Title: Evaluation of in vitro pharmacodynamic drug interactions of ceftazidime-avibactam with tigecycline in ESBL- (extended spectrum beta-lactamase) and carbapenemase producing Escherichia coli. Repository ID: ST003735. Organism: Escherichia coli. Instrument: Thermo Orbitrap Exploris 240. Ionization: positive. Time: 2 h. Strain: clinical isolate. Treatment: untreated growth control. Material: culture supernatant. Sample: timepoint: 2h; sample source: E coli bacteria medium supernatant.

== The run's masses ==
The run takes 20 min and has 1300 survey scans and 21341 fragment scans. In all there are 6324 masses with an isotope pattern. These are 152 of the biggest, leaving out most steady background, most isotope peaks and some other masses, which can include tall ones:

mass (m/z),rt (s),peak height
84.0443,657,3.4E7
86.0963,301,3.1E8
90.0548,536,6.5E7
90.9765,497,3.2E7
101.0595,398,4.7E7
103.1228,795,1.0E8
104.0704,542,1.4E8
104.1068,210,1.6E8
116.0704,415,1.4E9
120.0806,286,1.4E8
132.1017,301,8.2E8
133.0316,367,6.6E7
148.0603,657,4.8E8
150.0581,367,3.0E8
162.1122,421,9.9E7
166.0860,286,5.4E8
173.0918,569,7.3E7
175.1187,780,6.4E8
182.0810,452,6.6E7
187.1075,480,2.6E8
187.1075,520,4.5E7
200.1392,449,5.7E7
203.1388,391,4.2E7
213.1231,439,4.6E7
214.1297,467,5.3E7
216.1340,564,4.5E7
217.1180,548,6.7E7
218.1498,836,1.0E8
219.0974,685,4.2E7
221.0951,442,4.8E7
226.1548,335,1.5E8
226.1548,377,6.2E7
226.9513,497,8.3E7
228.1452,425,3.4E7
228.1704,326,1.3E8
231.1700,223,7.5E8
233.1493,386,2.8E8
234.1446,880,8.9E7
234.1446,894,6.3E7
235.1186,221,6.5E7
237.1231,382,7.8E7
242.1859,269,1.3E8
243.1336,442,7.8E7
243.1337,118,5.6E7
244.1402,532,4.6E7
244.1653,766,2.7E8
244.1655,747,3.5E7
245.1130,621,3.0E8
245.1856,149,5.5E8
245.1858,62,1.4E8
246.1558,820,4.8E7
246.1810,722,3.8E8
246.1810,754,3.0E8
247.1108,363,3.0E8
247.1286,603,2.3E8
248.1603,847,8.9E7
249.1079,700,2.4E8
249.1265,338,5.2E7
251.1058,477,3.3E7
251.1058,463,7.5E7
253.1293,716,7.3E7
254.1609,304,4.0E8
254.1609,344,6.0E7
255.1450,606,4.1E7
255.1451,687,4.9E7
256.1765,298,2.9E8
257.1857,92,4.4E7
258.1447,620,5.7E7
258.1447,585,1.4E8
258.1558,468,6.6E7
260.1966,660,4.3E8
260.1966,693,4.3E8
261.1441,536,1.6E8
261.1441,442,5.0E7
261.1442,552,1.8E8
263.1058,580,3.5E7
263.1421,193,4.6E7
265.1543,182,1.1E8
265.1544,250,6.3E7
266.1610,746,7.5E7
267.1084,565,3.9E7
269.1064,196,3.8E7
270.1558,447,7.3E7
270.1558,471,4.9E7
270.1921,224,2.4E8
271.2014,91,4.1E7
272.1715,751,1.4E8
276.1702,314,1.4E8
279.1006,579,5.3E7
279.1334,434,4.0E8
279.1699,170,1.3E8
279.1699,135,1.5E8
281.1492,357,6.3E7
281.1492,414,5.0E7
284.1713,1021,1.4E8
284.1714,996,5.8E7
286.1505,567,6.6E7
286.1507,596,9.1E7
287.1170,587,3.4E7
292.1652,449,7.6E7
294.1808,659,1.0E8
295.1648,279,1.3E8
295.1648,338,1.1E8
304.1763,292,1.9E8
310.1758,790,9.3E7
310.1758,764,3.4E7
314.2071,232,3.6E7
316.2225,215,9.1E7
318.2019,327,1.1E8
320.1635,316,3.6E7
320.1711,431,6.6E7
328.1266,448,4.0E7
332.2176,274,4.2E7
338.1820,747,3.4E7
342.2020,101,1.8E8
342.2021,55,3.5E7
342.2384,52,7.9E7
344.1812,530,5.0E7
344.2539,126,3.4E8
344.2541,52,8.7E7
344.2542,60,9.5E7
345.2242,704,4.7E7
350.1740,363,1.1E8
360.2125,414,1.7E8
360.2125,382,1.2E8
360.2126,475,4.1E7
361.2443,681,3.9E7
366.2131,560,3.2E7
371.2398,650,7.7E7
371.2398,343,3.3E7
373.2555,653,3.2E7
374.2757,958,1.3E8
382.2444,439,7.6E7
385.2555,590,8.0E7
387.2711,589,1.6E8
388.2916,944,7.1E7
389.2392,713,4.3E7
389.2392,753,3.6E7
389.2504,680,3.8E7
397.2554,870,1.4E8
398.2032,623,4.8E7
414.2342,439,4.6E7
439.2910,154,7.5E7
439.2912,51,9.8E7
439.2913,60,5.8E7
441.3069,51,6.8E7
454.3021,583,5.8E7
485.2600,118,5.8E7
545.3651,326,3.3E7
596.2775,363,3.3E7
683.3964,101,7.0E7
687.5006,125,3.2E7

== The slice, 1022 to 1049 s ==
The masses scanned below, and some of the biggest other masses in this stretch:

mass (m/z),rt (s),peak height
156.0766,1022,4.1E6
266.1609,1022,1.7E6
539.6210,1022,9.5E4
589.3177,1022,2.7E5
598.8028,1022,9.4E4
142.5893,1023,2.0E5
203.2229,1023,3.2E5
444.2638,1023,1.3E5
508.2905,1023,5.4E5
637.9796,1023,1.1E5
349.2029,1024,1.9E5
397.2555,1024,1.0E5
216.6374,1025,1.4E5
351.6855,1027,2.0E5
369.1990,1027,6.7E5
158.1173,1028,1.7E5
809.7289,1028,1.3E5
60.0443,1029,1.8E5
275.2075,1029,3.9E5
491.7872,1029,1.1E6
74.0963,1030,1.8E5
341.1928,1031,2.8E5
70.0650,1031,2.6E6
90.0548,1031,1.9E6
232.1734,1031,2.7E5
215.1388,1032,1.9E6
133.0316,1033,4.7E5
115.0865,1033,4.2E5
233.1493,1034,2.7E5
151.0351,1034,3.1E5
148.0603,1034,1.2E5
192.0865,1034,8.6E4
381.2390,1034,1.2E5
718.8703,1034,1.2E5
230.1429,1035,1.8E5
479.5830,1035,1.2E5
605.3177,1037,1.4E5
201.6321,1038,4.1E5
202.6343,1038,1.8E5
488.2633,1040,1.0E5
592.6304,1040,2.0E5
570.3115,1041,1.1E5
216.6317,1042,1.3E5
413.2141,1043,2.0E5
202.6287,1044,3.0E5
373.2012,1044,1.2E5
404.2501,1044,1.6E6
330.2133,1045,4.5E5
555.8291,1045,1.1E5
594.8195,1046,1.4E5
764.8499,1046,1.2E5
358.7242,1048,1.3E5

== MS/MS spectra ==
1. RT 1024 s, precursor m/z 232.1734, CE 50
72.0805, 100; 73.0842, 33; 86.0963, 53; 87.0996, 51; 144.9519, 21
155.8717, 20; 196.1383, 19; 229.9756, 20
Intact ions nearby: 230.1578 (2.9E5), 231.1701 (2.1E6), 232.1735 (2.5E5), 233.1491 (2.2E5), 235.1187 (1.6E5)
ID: Ion formula C11H23N2O3+; adduct and structure open. The selected precursor is its M+1 isotope peak.

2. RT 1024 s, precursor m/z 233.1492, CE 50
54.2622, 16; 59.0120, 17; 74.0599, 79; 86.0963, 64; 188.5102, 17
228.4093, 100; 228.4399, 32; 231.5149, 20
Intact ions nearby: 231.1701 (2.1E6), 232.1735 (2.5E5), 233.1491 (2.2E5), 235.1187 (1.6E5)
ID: Likely formula C10H20N2O4 ([M+H]+, ion C10H21N2O4+). Some main peaks are unassigned, so the spectrum may be mixed.

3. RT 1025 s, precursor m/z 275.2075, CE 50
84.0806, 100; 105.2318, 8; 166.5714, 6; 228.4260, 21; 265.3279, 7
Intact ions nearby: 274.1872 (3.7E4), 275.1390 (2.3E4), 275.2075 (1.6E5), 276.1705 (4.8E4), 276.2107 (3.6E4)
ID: Ion formula probably C12H27N4O3+. (p = 0.66).
Fragment ions: 84.0806 C5H10N+

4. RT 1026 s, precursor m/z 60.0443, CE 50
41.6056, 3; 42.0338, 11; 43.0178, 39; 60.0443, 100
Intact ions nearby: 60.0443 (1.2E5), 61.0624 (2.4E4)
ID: Tentatively Acetamide, CC(N)=O or a related isomer (C2H5NO, [M+H]+). (p = 0.52). Class: Carboximidic acids and derivatives.
Structure candidates for C2H5NO [M+H]+, most likely first: Acetamide, CC(N)=O, p=0.48; not listed, p=0.52
Fragment ions: 42.0338 C2H4N+ loss of H2O; 43.0178 C2H3O+ loss of NH3; 60.0443 precursor

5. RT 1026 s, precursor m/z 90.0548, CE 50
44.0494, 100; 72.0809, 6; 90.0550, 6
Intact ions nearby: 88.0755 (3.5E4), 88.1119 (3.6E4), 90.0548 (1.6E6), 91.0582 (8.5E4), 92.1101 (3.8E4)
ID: Likely formula C3H7NO2 ([M+H]+, ion C3H8NO2+). (p = 0.76).
Structure candidates for C3H7NO2 [M+H]+, most likely first: Alanine, CC(N)C(=O)O, p=0.34; Sarcosine, CNCC(=O)O, p=0.04; beta-Alanine, NCCC(=O)O, p=0.03; not listed, p=0.59
Fragment ions: 44.0494 C2H6N+ loss of CH2O2; 90.0550 precursor

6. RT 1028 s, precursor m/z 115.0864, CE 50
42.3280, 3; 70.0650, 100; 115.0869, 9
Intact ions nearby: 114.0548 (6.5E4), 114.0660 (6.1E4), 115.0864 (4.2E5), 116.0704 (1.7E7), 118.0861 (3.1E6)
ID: Ion formula C5H11N2O+; adduct and structure open. This scan alone may not settle the call. (p = 0.98).
Structure candidates for C5H10N2O [M+H]+, most likely first: prolinamide, NC(=O)C1CCCN1, p=0.22; not listed, p=0.78
Fragment ions: 70.0650 C4H8N+ loss of CH3NO; 115.0869 precursor

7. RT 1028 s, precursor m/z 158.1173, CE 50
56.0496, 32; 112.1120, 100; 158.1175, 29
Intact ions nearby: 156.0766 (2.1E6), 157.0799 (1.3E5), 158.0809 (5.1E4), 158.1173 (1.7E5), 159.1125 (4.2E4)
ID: Ion formula C8H16NO2+; adduct and structure open. (p = 0.98). Class: Carboxylic acids and derivatives. This scan alone may not settle the call.
Fragment ions: 56.0496 C3H6N+; 112.1120 C7H14N+ loss of CH2O2; 158.1175 precursor

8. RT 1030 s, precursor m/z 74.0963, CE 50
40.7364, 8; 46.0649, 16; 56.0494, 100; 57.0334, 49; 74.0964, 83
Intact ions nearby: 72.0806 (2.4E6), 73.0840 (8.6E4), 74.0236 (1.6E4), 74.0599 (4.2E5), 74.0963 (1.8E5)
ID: Likely formula C4H11N ([M+H]+, ion C4H12N+). The spectrum may be mixed.

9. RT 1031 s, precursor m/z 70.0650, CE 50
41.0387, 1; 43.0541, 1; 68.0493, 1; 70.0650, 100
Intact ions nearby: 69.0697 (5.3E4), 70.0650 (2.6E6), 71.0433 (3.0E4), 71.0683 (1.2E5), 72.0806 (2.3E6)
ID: Ion formula C4H8N+; adduct and structure open. (p = 0.99).
Fragment ions: 41.0387 C3H5+ loss of CH3N; 43.0541 C3H7+ loss of HCN; 70.0650 precursor

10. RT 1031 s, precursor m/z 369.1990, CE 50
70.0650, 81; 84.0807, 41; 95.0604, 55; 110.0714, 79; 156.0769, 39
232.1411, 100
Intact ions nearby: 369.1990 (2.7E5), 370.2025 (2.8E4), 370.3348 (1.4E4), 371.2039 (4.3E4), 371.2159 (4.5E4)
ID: Likely formula C14H24N8O4 ([M+H]+, ion C14H25N8O4+). (p = 0.88).
Structure candidates for C14H24N8O4 [M+H]+, most likely first: NCC(=O)NC(CCCN=C(N)N)C(=O)NC(Cc1cnc[nH]1)C(=O)O, p=0.06; NC(N)=NCCCC(N)C(=O)NCC(=O)NC(Cc1cnc[nH]1)C(=O)O, p=0.04; not listed, p=0.90
Fragment ions: 70.0650 C4H8N+; 84.0807 C5H10N+; 95.0604 C5H7N2+; 110.0714 C5H8N3+; 156.0769 C6H10N3O2+; 232.1411 C8H18N5O3+

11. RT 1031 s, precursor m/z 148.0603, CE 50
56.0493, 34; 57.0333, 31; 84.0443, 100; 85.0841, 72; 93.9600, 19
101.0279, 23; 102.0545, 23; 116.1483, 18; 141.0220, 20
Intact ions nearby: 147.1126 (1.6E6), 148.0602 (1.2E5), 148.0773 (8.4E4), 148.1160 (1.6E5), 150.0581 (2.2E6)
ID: Tentatively glutamic acid, NC(CCC(=O)O)C(=O)O (C5H9NO4, [M+H]+). (p = 0.60) The spectrum may be mixed.
Structure candidates for C5H9NO4 [M+H]+, most likely first: glutamic acid, NC(CCC(=O)O)C(=O)O, p=0.60; not listed, p=0.40
Fragment ions: 56.0493 C3H6N+ loss of C2H4O4; 57.0333 C3H5O+ loss of C2H5NO3; 84.0443 C4H6NO+ loss of CH2O2 + H2O; 102.0545 C4H8NO2+ loss of CH2O2

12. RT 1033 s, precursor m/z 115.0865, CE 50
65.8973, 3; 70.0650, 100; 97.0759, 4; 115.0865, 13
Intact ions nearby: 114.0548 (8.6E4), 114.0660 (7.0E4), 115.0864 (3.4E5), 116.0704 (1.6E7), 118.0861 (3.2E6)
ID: Ion formula C5H11N2O+; adduct and structure open. (p = 1.00). Class: Carboxylic acids and derivatives.
Fragment ions: 70.0650 C4H8N+ loss of CH3NO; 115.0865 precursor

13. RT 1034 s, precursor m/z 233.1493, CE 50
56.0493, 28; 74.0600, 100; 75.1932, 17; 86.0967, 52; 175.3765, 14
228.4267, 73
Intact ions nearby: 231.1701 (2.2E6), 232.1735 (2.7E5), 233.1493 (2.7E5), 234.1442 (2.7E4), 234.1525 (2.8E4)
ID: Likely formula C10H20N2O4 ([M+H]+, ion C10H21N2O4+). (p = 0.99). Class: Carboxylic acids and derivatives.
Structure candidates for C10H20N2O4 [M+H]+, most likely first: Threonylleucine, CC(C)CC(NC(=O)C(N)C(C)O)C(=O)O, p=0.11; Thr-Ile, CCC(C)C(NC(=O)C(N)C(C)O)C(=O)O, p=0.05; not listed, p=0.84
Fragment ions: 56.0493 C3H6N+; 74.0600 C3H8NO+; 86.0967 C5H12N+

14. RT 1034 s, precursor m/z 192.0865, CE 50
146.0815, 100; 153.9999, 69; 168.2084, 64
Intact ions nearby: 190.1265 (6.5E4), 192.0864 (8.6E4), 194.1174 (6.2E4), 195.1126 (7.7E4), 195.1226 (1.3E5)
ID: Likely formula C7H13NO5 ([M+H]+, ion C7H14NO5+). Some main peaks are unassigned, so the spectrum may be mixed.

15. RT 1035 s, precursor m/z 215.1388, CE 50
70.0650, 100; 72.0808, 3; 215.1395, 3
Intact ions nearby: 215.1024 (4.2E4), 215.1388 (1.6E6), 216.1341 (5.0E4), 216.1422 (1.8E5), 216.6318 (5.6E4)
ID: [M+H]+ of C10H18N2O3; probably H-Pro-Val-OH, CC(C)C(NC(=O)C1CCCN1)C(=O)O or a near isomer. (p = 0.78). Class: Carboxylic acids and derivatives.
Fragment ions: 70.0650 C4H8N+; 215.1395 precursor

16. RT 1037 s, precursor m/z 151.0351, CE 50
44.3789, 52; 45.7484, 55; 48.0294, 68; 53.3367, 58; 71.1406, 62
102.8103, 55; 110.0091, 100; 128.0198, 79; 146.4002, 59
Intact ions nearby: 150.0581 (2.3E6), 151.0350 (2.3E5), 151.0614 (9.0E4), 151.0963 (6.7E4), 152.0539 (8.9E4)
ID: Reads as magnesium adduct ion (MgC5H7N2O2+). This scan alone may not settle the call. (p = 0.79)

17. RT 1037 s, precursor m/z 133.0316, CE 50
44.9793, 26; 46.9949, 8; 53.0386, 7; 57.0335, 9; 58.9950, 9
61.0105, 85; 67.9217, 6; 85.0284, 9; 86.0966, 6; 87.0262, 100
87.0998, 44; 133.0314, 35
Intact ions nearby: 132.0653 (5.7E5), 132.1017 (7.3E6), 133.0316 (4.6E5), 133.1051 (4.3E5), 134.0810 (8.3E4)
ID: Likely formula C5H8O2S ([M+H]+, ion C5H9O2S+). (p = 0.73) The spectrum may be mixed.
Structure candidates for C5H8O2S [M+H]+, most likely first: 3-methylsulfanyloxolan-2-one, CSC1CCOC1=O, p=0.19; not listed, p=0.81
Fragment ions: 44.9793 CHS+ loss of C4H8O2; 46.9949 CH3S+ loss of C4H6O2; 53.0386 C4H5+ loss of CH4O2S; 57.0335 C3H5O+ loss of C2H4OS; 58.9950 C2H3S+ loss of C3H6O2; 61.0105 C2H5S+ loss of C3H4O2; 85.0284 C4H5O2+ loss of CH4S; 87.0262 C4H7S+ loss of CH2O2; 133.0314 precursor

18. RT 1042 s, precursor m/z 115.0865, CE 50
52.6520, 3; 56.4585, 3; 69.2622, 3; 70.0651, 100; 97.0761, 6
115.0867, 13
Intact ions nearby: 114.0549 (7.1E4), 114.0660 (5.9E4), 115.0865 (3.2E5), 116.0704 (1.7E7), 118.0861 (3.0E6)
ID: Ion formula C5H11N2O+; adduct and structure open. (p = 1.00). Class: Carboxylic acids and derivatives.
Structure candidates, most likely first: 3-aminopiperidin-2-one, NC1CCCNC1=O as [M+H]+, p=0.27; Ornithine, NCCCC(N)C(=O)O as [M+H-H2O]+, p=0.27; prolinamide, NC(=O)C1CCCN1 as [M+H]+, p=0.07; not listed, p=0.39
Fragment ions: 70.0651 C4H8N+ loss of CH3NO; 97.0761 C5H9N2+ loss of H2O; 115.0867 precursor

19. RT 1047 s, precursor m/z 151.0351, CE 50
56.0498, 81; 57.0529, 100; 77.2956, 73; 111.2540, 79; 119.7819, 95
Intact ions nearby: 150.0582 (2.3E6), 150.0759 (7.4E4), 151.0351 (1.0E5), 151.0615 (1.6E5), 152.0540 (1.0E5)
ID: Reads as magnesium adduct ion (MgC5H7N2O2+). This scan alone may not settle the call. (p = 0.79) The spectrum may be mixed.

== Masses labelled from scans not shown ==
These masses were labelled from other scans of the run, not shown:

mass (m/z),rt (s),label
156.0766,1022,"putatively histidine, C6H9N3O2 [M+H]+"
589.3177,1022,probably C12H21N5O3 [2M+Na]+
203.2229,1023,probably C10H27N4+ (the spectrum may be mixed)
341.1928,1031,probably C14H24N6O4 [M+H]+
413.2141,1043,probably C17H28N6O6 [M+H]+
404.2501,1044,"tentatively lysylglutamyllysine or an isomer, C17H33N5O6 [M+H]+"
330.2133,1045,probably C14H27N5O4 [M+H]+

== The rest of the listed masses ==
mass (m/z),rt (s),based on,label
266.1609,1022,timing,probably [M+H-H2O]+ of the molecule that gives 589.3177 (C12H21N5O3)
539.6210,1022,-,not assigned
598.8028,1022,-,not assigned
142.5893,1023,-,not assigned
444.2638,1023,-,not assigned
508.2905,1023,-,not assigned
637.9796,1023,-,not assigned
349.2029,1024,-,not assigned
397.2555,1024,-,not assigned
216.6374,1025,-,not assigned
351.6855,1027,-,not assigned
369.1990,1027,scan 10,probably C14H24N8O4 [M+H]+
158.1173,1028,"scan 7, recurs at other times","probably C8H16NO2+ (perhaps background, or a peak's tail)"
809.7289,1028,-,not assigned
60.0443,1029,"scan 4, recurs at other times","tentatively Acetamide or an isomer, C2H5NO [M+H]+ (perhaps background, or a peak's tail)"
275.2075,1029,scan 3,tentatively C12H27N4O3+
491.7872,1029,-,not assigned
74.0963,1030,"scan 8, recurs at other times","probably C4H11N [M+H]+ (the spectrum may be mixed) (perhaps background, or a peak's tail)"
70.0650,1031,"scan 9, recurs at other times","C4H8N+ (perhaps background, or a peak's tail)"
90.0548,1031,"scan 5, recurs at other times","probably C3H7NO2 [M+H]+ (perhaps background, or a peak's tail)"
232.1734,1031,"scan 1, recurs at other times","perhaps an isotope peak of C11H23N2O3+ (perhaps background, or a peak's tail)"
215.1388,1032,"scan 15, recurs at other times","likely H-Pro-Val-OH or an isomer, C10H18N2O3 [M+H]+ (perhaps background, or a peak's tail)"
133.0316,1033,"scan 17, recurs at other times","probably C5H8O2S [M+H]+ (the spectrum may be mixed) (perhaps background, or a peak's tail)"
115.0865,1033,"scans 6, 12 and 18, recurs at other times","probably C5H11N2O+ (perhaps background, or a peak's tail)"
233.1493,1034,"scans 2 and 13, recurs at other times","probably C10H20N2O4 [M+H]+ (the spectrum may be mixed) (perhaps background, or a peak's tail)"
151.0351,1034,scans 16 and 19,probably a magnesium adduct ion
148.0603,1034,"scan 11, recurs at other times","tentatively glutamic acid, C5H9NO4 [M+H]+ (the spectrum may be mixed) (perhaps background, or a peak's tail)"
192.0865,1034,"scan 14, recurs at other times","probably C7H13NO5 [M+H]+ (the spectrum may be mixed) (perhaps background, or a peak's tail)"
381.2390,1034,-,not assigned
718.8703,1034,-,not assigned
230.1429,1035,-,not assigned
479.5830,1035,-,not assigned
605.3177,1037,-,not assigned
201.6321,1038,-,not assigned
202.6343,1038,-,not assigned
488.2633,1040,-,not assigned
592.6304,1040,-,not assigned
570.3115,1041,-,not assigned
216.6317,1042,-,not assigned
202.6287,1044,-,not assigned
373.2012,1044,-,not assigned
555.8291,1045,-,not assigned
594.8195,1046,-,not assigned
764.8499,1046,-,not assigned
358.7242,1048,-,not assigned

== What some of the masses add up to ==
- At 1022 s, 2 masses probably come from one molecule, C12H21N5O3: 589.3177 [2M+Na]+ and 266.1609 [M+H-H2O]+.